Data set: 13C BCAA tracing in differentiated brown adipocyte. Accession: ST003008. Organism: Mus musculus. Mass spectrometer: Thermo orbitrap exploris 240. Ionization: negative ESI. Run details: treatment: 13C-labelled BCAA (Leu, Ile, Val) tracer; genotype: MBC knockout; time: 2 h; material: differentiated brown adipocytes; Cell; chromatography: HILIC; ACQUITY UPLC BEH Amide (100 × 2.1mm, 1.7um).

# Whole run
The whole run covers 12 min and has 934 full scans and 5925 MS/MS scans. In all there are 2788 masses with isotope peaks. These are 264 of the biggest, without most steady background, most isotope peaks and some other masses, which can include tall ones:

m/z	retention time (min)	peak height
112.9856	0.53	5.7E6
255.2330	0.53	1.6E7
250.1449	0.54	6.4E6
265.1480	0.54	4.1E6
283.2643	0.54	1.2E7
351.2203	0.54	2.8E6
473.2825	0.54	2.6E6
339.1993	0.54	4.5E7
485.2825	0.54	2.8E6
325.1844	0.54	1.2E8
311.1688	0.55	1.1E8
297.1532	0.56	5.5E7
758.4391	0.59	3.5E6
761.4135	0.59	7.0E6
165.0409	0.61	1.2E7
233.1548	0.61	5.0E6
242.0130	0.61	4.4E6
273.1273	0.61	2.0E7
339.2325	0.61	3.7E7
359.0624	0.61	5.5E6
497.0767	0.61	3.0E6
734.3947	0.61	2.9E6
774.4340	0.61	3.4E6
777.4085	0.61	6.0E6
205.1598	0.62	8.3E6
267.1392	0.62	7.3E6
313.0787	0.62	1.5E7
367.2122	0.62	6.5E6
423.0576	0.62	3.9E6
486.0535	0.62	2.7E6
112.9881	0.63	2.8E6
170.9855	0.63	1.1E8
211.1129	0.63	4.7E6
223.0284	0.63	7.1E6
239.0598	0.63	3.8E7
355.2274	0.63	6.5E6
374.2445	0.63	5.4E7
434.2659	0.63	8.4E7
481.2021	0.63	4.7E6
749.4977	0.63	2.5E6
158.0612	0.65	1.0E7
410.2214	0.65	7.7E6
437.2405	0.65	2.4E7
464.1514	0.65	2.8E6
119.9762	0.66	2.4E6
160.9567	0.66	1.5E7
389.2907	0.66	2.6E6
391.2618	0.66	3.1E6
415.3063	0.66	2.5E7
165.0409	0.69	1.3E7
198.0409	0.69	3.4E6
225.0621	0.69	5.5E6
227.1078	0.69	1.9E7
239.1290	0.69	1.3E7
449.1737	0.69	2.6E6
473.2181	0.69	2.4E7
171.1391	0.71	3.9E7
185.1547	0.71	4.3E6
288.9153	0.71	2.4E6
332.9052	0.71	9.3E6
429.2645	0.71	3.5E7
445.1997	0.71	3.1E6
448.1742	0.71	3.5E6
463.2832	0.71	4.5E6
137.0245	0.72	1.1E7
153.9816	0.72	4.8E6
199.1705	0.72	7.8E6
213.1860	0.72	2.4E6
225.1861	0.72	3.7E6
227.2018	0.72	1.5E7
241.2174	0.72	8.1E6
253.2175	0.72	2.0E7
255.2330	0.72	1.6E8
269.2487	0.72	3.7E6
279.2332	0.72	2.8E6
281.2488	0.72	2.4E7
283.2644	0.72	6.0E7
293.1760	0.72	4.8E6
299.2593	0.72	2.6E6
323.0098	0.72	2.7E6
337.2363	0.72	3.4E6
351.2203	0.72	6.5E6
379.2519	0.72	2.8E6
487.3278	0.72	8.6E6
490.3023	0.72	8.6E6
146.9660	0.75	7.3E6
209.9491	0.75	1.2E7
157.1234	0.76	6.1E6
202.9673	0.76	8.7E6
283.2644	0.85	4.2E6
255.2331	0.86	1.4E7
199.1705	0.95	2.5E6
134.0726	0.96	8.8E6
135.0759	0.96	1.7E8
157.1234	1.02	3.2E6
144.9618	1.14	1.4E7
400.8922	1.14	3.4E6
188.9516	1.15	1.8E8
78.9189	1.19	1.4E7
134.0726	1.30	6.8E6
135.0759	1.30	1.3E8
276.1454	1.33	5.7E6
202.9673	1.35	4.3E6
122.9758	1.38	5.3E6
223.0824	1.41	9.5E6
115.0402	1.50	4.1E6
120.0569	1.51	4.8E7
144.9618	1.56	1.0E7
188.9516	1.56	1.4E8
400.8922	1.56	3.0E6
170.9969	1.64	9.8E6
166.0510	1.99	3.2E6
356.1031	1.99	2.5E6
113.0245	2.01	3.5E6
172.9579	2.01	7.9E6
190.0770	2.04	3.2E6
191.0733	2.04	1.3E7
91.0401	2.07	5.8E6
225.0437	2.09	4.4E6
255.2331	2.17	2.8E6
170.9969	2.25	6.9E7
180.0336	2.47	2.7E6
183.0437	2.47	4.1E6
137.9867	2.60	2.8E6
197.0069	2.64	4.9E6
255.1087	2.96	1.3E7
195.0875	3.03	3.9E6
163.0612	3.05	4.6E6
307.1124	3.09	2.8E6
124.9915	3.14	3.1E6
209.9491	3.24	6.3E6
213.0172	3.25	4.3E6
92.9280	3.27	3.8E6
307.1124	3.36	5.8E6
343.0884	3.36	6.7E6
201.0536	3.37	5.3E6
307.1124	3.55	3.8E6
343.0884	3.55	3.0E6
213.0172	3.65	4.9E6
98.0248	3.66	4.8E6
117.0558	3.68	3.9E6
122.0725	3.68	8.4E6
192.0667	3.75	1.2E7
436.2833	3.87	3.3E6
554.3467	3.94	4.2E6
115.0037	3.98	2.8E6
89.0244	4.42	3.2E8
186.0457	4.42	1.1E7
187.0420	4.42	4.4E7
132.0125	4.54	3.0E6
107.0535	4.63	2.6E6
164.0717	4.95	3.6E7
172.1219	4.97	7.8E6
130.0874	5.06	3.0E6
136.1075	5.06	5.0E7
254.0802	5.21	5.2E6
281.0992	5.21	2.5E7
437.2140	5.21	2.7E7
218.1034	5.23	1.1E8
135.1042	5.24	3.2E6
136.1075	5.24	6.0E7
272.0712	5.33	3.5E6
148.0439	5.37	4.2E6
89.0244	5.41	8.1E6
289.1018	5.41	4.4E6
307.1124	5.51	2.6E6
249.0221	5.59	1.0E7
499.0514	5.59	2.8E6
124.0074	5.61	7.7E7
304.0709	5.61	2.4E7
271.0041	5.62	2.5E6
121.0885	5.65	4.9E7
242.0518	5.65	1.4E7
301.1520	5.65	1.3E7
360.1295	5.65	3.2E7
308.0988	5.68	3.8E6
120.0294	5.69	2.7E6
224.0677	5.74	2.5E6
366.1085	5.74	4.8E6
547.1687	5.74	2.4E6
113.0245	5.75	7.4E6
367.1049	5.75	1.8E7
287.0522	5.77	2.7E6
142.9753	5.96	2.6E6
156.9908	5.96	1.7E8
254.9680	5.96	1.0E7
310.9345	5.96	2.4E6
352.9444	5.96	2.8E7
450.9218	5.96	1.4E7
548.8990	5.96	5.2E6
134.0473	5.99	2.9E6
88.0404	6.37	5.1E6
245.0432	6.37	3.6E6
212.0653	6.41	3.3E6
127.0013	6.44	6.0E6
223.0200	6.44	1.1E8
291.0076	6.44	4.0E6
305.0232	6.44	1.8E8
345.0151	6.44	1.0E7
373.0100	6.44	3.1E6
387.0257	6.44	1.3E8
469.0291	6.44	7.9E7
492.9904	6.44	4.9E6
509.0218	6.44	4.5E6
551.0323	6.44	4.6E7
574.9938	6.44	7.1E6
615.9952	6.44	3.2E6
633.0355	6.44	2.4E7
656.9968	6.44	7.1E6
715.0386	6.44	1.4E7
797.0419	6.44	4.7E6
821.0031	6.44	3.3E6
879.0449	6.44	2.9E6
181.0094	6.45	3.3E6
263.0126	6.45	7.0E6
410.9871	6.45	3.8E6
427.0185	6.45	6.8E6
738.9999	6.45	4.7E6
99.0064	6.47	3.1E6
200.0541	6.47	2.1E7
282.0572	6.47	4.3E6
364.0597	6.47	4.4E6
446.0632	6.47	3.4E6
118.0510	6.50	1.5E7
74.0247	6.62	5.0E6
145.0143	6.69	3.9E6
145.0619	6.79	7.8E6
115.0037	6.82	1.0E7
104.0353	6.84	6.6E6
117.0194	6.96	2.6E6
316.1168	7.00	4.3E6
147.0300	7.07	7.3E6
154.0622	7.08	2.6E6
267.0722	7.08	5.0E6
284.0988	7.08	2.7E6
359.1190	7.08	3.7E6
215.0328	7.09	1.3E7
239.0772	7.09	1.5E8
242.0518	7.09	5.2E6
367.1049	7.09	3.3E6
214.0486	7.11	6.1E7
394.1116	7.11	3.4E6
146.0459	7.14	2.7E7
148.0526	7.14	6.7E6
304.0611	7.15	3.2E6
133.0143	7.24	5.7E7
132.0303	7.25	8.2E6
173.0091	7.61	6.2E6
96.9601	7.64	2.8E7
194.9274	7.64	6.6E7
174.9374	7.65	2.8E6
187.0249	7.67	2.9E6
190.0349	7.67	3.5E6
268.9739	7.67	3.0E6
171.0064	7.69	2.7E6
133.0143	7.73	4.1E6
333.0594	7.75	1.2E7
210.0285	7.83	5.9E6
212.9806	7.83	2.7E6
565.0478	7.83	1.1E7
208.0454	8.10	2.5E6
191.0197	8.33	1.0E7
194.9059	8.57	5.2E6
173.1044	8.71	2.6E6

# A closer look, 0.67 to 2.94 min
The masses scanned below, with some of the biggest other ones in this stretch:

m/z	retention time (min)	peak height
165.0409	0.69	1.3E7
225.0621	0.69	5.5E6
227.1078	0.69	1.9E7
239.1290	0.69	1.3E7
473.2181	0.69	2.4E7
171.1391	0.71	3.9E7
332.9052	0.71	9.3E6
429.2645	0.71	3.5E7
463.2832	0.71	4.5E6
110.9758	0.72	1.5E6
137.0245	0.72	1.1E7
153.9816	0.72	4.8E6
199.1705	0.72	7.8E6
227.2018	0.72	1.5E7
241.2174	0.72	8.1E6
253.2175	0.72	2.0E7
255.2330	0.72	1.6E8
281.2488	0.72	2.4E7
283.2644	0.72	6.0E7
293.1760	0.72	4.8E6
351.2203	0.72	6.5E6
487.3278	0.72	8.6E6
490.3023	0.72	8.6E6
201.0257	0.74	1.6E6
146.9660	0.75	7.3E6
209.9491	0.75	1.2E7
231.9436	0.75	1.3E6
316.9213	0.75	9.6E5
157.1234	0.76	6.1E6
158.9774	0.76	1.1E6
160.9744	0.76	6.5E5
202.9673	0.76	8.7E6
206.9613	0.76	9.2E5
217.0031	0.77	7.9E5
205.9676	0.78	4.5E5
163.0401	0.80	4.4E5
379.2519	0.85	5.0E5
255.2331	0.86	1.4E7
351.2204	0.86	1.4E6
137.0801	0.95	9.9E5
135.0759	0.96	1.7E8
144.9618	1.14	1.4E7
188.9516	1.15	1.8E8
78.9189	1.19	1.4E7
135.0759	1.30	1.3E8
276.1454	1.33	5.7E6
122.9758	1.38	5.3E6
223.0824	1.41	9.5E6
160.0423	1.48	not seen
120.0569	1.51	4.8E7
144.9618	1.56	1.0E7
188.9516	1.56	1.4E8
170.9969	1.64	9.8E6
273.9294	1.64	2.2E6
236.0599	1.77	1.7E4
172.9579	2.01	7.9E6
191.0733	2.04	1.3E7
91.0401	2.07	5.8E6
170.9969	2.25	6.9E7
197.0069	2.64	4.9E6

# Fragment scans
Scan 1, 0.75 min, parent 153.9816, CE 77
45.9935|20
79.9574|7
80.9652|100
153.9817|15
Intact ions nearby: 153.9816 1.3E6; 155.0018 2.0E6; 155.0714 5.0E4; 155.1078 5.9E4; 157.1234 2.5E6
Likely 2-nitroethanesulfonic acid, O=[N+]([O-])CCS(=O)(=O)O (C2H5NO5S, [M-H]-). Likely class: Organic sulfonic acids and derivatives.
Structure candidates for C2H5NO5S [M-H]-, most likely first:
- 2-nitroethanesulfonic acid, O=[N+]([O-])CCS(=O)(=O)O (80%)
- not listed (20%)
Peak assignments:
- m/z 153.9817 C2H4NO5S- precursor
- m/z 80.9652 HO3S- (C2H3NO2 lost)

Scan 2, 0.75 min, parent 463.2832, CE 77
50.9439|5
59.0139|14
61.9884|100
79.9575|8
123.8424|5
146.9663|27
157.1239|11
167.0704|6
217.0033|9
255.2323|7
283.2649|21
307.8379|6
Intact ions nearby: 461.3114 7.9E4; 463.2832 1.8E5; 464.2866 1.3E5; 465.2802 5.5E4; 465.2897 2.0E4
Fragments with one fitting formula: 157.1239 C9H17O2-, 59.0139 C2H3O2-. Formula: undetermined. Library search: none.

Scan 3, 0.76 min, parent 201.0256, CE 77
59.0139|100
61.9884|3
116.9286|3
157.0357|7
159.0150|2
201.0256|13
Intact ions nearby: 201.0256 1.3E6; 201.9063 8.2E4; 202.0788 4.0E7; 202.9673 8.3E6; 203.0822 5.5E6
Tentative formulas, best first: C5H13O4S2-, score 0.19. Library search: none.

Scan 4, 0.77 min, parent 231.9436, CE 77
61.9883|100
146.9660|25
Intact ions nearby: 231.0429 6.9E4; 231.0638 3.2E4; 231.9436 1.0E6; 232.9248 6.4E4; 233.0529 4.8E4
Reads as inorganic or metal-containing ion.

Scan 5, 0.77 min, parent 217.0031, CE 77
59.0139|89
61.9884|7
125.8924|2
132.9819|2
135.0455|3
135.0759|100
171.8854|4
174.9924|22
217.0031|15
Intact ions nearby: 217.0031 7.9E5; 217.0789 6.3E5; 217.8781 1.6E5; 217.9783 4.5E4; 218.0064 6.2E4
Neutral losses: C2H2O to 174.9924. Fragments with one fitting formula: 59.0139 C2H3O2-. Formula: undetermined. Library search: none.

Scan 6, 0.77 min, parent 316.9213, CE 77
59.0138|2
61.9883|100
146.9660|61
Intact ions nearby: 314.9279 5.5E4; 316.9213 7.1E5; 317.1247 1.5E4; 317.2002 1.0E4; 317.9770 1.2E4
Likely salt cluster ion: N4O12Na3-.

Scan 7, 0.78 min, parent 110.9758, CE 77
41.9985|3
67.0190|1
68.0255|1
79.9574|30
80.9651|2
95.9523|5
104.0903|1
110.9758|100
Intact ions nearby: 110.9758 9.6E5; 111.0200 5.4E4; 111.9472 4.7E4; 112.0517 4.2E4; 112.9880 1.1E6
Likely Methyl bisulfate, COS(=O)(=O)O (CH4O4S, [M-H]-). Likely class: Organic sulfuric acids and derivatives.
Structure candidates for CH4O4S [M-H]-, most likely first:
- Methyl bisulfate, COS(=O)(=O)O (80%)
- not listed (20%)
Peak assignments:
- m/z 110.9758 CH3O4S- precursor
- m/z 80.9651 HO3S- (CH2O lost)

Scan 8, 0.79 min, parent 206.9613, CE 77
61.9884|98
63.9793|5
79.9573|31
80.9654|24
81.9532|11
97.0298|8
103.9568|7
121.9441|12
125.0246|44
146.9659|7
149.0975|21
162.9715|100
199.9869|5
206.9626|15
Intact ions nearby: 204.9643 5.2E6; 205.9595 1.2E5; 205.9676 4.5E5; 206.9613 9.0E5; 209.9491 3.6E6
Reads as inorganic or metal-containing ion. A better scan would help confirm this.

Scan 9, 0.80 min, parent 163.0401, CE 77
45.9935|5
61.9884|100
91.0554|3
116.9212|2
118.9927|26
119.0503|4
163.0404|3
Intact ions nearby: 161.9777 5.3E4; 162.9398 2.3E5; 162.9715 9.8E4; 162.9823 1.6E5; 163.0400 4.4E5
Ion formula C9H7O3-; adduct and structure open. Some main peaks are unassigned, so the spectrum may be mixed. The spectrum may be mixed.

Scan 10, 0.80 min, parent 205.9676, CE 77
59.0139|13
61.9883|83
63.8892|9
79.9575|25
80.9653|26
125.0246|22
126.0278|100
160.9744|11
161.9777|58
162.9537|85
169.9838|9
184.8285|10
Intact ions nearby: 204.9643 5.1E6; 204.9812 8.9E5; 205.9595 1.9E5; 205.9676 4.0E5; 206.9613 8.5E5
Neutral losses: CO2 to 161.9777. Formula: undetermined. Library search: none.

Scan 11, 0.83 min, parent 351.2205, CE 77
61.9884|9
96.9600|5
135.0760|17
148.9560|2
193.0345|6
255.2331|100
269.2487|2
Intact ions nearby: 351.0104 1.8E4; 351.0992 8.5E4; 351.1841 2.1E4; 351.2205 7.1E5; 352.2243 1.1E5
Tentative formulas, best first: C17H35O5S-, score 0.37. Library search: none.

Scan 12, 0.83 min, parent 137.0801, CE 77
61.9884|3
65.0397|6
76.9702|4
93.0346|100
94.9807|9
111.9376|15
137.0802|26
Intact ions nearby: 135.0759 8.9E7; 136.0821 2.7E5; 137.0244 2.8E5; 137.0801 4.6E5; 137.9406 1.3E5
Formula: undetermined. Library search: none.

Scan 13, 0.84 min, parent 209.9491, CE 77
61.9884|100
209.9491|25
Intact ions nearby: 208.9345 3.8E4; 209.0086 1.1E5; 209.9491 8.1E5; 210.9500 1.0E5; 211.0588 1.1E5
Reads as inorganic or metal-containing ion. A better scan would help confirm this.

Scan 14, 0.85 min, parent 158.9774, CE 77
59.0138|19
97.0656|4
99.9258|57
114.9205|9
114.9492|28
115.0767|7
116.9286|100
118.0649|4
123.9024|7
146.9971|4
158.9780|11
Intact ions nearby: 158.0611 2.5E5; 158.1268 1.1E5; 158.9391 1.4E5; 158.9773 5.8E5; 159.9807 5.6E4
Reads as inorganic or metal-containing ion.

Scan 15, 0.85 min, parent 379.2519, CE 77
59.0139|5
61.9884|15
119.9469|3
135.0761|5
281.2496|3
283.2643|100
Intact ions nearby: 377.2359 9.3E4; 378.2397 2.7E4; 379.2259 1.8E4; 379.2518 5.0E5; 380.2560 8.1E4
Tentative formulas, best first: C19H39O5S-, score 0.59. Assuming C19H39O5S-: peaks explained: 283.2643 C18H35O2-, 59.0139 C2H3O2-. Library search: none.

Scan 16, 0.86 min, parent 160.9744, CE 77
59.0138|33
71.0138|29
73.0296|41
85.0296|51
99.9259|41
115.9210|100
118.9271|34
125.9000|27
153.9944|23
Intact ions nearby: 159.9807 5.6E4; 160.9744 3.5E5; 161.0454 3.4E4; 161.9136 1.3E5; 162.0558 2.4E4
Neutral losses: C3H6 to 118.9271. Formula: undetermined. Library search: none.

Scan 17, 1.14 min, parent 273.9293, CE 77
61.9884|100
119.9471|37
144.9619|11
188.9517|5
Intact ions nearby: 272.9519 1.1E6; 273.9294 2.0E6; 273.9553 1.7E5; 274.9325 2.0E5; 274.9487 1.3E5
Reads as inorganic or metal-containing ion.

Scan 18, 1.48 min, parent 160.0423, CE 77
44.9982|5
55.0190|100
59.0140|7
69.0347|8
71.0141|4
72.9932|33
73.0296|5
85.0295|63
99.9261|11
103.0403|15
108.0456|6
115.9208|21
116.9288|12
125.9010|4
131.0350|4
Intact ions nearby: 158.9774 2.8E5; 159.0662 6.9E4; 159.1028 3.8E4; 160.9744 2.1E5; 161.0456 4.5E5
Fragments with one fitting formula: 85.0295 C4H5O2-, 69.0347 C4H5O-, 59.0140 C2H3O2-, 55.0190 C3H3O-. Formula: undetermined. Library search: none.

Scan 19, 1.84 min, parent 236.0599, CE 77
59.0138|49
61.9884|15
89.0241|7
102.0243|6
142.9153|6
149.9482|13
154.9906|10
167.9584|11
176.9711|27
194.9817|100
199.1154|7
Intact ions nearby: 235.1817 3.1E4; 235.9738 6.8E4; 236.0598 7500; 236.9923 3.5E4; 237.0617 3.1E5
Fragments with one fitting formula: 89.0241 C3H5O3-, 59.0138 C2H3O2-. Formula: undetermined. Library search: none. The spectrum may be mixed.

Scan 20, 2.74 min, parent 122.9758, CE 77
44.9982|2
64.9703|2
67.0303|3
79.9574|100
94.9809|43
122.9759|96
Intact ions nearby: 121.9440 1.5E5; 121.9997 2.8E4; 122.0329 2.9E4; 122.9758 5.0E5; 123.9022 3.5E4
Ion C2H3O4S-, likely [M-H]- of C2H4O4S; structure open. Likely class: Organic sulfonic acids and derivatives.
Structure candidates for C2H4O4S [M-H]-, most likely first:
- Sulfoacetaldehyde, O=CCS(=O)(=O)O (48%)
- oxirane-2-sulfonic acid, O=S(=O)(O)C1CO1 (4%)
- not listed (48%)
Peak assignments:
- m/z 122.9759 C2H3O4S- precursor
- m/z 94.9809 CH3O3S- (CO lost)

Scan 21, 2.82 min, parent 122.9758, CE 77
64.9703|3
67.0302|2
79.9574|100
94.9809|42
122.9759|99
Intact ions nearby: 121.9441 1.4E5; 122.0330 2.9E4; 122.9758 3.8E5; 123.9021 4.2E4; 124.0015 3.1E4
Ion C2H3O4S-, likely [M-H]- of C2H4O4S; structure open. Likely class: Organic sulfonic acids and derivatives.
Structure candidates for C2H4O4S [M-H]-, most likely first:
- Sulfoacetaldehyde, O=CCS(=O)(=O)O (48%)
- oxirane-2-sulfonic acid, O=S(=O)(O)C1CO1 (4%)
- not listed (48%)
Peak assignments:
- m/z 122.9759 C2H3O4S- precursor
- m/z 94.9809 CH3O3S- (CO lost)

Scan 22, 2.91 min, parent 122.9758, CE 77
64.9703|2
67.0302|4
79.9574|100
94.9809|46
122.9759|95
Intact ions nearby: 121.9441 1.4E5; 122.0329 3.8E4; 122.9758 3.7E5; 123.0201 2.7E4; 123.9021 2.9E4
Ion C2H3O4S-, likely [M-H]- of C2H4O4S; structure open. Likely class: Organic sulfonic acids and derivatives.
Structure candidates for C2H4O4S [M-H]-, most likely first:
- Sulfoacetaldehyde, O=CCS(=O)(=O)O (48%)
- oxirane-2-sulfonic acid, O=S(=O)(O)C1CO1 (4%)
- not listed (48%)
Peak assignments:
- m/z 122.9759 C2H3O4S- precursor
- m/z 94.9809 CH3O3S- (CO lost)

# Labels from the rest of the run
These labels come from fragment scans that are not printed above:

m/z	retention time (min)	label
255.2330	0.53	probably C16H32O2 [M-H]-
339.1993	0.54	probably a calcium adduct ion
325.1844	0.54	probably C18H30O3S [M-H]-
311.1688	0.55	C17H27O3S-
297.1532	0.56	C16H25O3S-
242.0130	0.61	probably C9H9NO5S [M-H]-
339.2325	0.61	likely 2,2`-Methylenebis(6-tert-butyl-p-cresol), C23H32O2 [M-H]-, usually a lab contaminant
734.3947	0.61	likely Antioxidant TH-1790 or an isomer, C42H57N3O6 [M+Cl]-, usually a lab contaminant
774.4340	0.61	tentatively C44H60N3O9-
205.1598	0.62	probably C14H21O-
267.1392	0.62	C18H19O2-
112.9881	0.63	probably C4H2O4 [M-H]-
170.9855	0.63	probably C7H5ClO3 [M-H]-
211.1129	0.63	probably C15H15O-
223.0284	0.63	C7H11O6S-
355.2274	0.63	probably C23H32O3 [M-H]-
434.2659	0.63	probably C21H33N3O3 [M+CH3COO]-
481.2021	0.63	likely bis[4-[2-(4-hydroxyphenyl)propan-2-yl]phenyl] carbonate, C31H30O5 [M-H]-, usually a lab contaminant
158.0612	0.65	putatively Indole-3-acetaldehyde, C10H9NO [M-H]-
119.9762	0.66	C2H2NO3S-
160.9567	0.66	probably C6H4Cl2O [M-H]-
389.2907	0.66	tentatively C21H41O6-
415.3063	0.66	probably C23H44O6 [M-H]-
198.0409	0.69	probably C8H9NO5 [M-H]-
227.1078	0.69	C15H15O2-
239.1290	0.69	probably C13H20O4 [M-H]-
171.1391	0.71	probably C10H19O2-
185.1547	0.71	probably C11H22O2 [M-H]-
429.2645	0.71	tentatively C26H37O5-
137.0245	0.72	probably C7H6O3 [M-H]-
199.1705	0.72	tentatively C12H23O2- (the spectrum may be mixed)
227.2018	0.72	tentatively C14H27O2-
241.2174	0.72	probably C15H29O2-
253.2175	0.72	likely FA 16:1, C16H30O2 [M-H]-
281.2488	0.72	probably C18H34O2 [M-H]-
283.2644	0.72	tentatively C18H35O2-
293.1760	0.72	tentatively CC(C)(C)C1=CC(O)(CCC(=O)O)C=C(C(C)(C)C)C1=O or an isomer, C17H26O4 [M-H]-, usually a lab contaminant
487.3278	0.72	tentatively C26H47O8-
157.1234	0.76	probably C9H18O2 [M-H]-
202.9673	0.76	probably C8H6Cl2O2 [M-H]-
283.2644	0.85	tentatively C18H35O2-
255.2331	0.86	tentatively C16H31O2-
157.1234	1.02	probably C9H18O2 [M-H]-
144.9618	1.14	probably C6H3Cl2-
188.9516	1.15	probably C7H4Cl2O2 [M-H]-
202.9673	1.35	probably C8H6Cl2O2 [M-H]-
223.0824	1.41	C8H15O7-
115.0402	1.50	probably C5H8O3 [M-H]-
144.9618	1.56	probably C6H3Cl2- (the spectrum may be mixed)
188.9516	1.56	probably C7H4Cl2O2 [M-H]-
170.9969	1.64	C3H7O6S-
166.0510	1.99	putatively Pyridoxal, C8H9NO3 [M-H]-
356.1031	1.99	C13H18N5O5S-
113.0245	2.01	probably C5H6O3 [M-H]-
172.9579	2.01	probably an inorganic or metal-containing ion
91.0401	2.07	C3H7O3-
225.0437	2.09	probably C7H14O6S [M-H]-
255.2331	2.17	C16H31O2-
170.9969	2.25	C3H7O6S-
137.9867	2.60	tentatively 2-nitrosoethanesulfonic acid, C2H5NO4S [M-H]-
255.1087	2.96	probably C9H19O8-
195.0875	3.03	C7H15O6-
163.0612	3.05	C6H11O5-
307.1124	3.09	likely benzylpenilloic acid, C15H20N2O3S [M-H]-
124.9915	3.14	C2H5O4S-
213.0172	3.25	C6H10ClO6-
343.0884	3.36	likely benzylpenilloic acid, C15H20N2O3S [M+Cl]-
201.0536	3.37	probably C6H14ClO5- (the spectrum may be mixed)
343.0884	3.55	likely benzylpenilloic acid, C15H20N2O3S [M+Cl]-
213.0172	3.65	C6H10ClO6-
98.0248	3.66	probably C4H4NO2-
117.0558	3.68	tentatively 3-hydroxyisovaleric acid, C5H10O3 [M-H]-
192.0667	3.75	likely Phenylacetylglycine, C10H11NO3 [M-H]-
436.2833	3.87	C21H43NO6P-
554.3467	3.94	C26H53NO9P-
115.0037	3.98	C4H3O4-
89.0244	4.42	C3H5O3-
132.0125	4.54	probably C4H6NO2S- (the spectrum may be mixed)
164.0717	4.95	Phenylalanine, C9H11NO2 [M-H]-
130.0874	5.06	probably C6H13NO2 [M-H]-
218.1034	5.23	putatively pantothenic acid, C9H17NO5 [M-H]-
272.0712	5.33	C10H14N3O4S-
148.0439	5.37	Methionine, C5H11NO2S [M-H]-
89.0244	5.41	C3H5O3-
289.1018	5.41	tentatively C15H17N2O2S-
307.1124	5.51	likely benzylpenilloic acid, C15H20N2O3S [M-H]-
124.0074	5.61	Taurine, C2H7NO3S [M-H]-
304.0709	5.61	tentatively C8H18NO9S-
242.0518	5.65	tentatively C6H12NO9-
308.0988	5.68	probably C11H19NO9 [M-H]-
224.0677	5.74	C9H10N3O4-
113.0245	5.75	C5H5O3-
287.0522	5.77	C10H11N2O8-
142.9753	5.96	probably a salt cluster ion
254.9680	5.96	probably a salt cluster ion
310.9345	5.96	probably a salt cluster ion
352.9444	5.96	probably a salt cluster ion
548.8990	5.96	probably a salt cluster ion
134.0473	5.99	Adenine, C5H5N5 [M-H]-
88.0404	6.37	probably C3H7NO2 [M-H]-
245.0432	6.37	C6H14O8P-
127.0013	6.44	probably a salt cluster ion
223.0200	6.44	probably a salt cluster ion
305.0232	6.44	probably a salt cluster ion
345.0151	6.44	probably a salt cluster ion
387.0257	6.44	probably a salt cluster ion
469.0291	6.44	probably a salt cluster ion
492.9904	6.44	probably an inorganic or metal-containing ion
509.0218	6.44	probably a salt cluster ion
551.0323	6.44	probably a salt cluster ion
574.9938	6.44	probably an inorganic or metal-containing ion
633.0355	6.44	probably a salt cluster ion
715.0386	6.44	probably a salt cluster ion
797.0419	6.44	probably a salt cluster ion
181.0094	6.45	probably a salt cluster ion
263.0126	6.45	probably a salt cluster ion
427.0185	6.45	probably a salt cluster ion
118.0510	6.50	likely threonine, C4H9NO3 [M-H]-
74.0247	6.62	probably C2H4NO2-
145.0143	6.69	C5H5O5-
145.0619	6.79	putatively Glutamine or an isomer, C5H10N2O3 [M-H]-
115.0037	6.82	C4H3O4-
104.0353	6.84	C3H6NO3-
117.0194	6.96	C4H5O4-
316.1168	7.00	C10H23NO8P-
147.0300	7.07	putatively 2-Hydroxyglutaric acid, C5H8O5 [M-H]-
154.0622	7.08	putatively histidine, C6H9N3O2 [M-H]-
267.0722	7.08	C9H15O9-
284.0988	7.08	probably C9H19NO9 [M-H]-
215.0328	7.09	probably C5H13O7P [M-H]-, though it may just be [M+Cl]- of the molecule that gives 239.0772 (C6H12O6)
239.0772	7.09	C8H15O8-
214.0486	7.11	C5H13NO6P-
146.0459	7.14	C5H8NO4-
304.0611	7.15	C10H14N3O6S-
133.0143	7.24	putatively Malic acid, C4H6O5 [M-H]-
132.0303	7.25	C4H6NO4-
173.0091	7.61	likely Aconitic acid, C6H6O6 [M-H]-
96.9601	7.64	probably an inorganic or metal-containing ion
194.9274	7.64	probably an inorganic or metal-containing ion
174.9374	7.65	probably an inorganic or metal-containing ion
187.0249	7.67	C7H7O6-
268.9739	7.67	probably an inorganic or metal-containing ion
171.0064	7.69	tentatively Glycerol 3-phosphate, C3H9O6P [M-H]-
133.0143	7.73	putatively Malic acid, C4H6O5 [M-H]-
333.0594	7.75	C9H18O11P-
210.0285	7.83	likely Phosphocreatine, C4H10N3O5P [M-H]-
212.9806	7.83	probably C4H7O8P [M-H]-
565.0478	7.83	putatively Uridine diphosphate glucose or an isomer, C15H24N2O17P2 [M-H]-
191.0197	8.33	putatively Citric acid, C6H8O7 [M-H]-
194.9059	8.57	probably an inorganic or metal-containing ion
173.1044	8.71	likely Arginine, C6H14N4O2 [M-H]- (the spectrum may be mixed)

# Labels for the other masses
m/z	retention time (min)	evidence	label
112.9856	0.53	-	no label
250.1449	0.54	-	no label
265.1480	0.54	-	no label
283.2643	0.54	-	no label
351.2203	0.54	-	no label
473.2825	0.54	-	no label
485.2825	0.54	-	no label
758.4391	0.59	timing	probably [M+CH3COO]- of the molecule that gives 734.3947 (likely Antioxidant TH-1790 or an isomer), usually a lab contaminant
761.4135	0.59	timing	probably [M+NO3]- of the molecule that gives 734.3947 (likely Antioxidant TH-1790 or an isomer), usually a lab contaminant
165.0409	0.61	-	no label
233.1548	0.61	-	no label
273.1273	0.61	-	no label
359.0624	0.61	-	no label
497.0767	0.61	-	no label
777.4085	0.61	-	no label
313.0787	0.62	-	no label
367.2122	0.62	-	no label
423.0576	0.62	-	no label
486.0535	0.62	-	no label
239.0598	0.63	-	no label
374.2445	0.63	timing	probably [M-H]- of the molecule that gives 434.2659 (C21H33N3O3)
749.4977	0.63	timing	probably [2M-H]- of the molecule that gives 434.2659 (C21H33N3O3)
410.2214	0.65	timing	probably [M+Cl]- of the molecule that gives 434.2659 (C21H33N3O3)
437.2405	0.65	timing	probably [M+NO3]- of the molecule that gives 434.2659 (C21H33N3O3)
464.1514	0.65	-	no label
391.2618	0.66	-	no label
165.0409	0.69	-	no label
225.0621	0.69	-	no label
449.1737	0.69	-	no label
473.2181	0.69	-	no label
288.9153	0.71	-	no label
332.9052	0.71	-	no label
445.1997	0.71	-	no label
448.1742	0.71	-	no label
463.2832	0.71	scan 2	no label
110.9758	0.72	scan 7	likely Methyl bisulfate, CH4O4S [M-H]-
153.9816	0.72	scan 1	likely 2-nitroethanesulfonic acid, C2H5NO5S [M-H]-
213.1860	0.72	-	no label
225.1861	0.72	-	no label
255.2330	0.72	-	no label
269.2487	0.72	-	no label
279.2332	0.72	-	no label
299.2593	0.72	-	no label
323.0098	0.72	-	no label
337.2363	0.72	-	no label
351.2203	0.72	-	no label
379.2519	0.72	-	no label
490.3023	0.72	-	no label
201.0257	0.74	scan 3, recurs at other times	no label (perhaps background, or a peak's tail)
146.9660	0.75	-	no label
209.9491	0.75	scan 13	probably an inorganic or metal-containing ion
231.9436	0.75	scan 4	probably an inorganic or metal-containing ion
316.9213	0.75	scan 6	probably a salt cluster ion
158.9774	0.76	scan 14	probably an inorganic or metal-containing ion
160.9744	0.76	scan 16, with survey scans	probably an isotope peak of 158.9774
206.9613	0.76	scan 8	probably an inorganic or metal-containing ion
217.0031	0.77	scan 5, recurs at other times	no label (perhaps background, or a peak's tail)
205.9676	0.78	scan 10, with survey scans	probably an isotope peak of 202.9673
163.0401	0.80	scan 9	probably C9H7O3- (the spectrum may be mixed)
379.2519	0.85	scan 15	no label
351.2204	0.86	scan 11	no label
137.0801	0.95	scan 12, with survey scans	probably an isotope peak of 135.0759
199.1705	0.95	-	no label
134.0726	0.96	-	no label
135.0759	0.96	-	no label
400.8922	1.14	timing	probably [2M+Na-2H]- of the molecule that gives 188.9516 (C7H4Cl2O2)
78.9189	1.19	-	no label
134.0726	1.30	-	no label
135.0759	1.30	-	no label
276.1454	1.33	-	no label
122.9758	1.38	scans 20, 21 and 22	probably C2H4O4S [M-H]-
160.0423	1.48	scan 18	no label
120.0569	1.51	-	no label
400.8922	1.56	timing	probably [2M+Na-2H]- of the molecule that gives 188.9516 (C7H4Cl2O2)
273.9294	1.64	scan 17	probably an inorganic or metal-containing ion
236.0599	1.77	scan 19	no label
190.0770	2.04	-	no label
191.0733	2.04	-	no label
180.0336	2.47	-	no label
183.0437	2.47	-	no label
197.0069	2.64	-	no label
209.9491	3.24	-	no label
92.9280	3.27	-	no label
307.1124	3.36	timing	probably [M-H]- of the molecule that gives 343.0884 (likely benzylpenilloic acid)
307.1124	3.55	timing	probably [M-H]- of the molecule that gives 343.0884 (likely benzylpenilloic acid)
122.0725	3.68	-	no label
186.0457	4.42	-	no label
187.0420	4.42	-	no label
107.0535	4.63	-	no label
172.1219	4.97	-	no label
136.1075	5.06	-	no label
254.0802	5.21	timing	probably [M+Cl]- of the molecule that gives 218.1034 (putatively pantothenic acid)
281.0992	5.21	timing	probably [M+NO3]- of the molecule that gives 218.1034 (putatively pantothenic acid)
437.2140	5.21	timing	probably [2M-H]- of the molecule that gives 218.1034 (putatively pantothenic acid)
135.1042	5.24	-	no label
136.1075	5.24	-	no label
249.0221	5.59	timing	probably [2M-H]- of the molecule that gives 124.0074 (Taurine)
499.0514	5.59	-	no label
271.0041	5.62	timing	probably [2M+Na-2H]- of the molecule that gives 124.0074 (Taurine)
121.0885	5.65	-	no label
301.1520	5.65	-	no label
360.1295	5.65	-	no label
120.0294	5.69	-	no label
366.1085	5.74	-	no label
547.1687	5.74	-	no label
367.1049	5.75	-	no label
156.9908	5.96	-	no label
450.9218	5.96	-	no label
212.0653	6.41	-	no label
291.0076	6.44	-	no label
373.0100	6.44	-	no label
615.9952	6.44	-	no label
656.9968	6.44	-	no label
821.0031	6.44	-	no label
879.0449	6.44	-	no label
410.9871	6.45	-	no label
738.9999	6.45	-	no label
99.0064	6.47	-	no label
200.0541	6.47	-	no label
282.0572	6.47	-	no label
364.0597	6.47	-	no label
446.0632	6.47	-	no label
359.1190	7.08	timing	probably [2M-H]- of the molecule that gives 239.0772 (C6H12O6)
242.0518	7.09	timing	probably [M+NO3]- of the molecule that gives 239.0772 (C6H12O6)
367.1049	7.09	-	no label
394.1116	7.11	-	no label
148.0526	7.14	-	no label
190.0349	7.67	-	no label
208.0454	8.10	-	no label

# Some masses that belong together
- At 0.61 min, 3 masses probably come from one molecule, likely Antioxidant TH-1790 or an isomer (C42H57N3O6), usually a lab contaminant: 734.3947 [M+Cl]-, 758.4391 [M+CH3COO]- and 761.4135 [M+NO3]-.
- At 0.63 min, 5 masses probably come from one molecule, C21H33N3O3: 434.2659 [M+CH3COO]-, 374.2445 [M-H]-, 410.2214 [M+Cl]-, 437.2405 [M+NO3]- and 749.4977 [2M-H]-.
- At 1.15 min, 2 masses probably come from one molecule, C7H4Cl2O2: 188.9516 [M-H]- and 400.8922 [2M+Na-2H]-.
- At 1.56 min, 2 masses probably come from one molecule, C7H4Cl2O2: 188.9516 [M-H]- and 400.8922 [2M+Na-2H]-.
- At 3.36 min, 2 masses probably come from one molecule, likely benzylpenilloic acid (C15H20N2O3S): 343.0884 [M+Cl]- and 307.1124 [M-H]-.
- At 3.55 min, 2 masses probably come from one molecule, likely benzylpenilloic acid (C15H20N2O3S): 343.0884 [M+Cl]- and 307.1124 [M-H]-.
- At 5.23 min, 4 masses probably come from one molecule, putatively pantothenic acid (C9H17NO5): 218.1034 [M-H]-, 254.0802 [M+Cl]-, 281.0992 [M+NO3]- and 437.2140 [2M-H]-.
- At 5.61 min, 3 masses probably come from one molecule, Taurine (C2H7NO3S): 124.0074 [M-H]-, 249.0221 [2M-H]- and 271.0041 [2M+Na-2H]-.
- At 7.09 min, 3 masses probably come from one molecule, C6H12O6: 239.0772 [M+CH3COO]-, 242.0518 [M+NO3]- and 359.1190 [2M-H]-.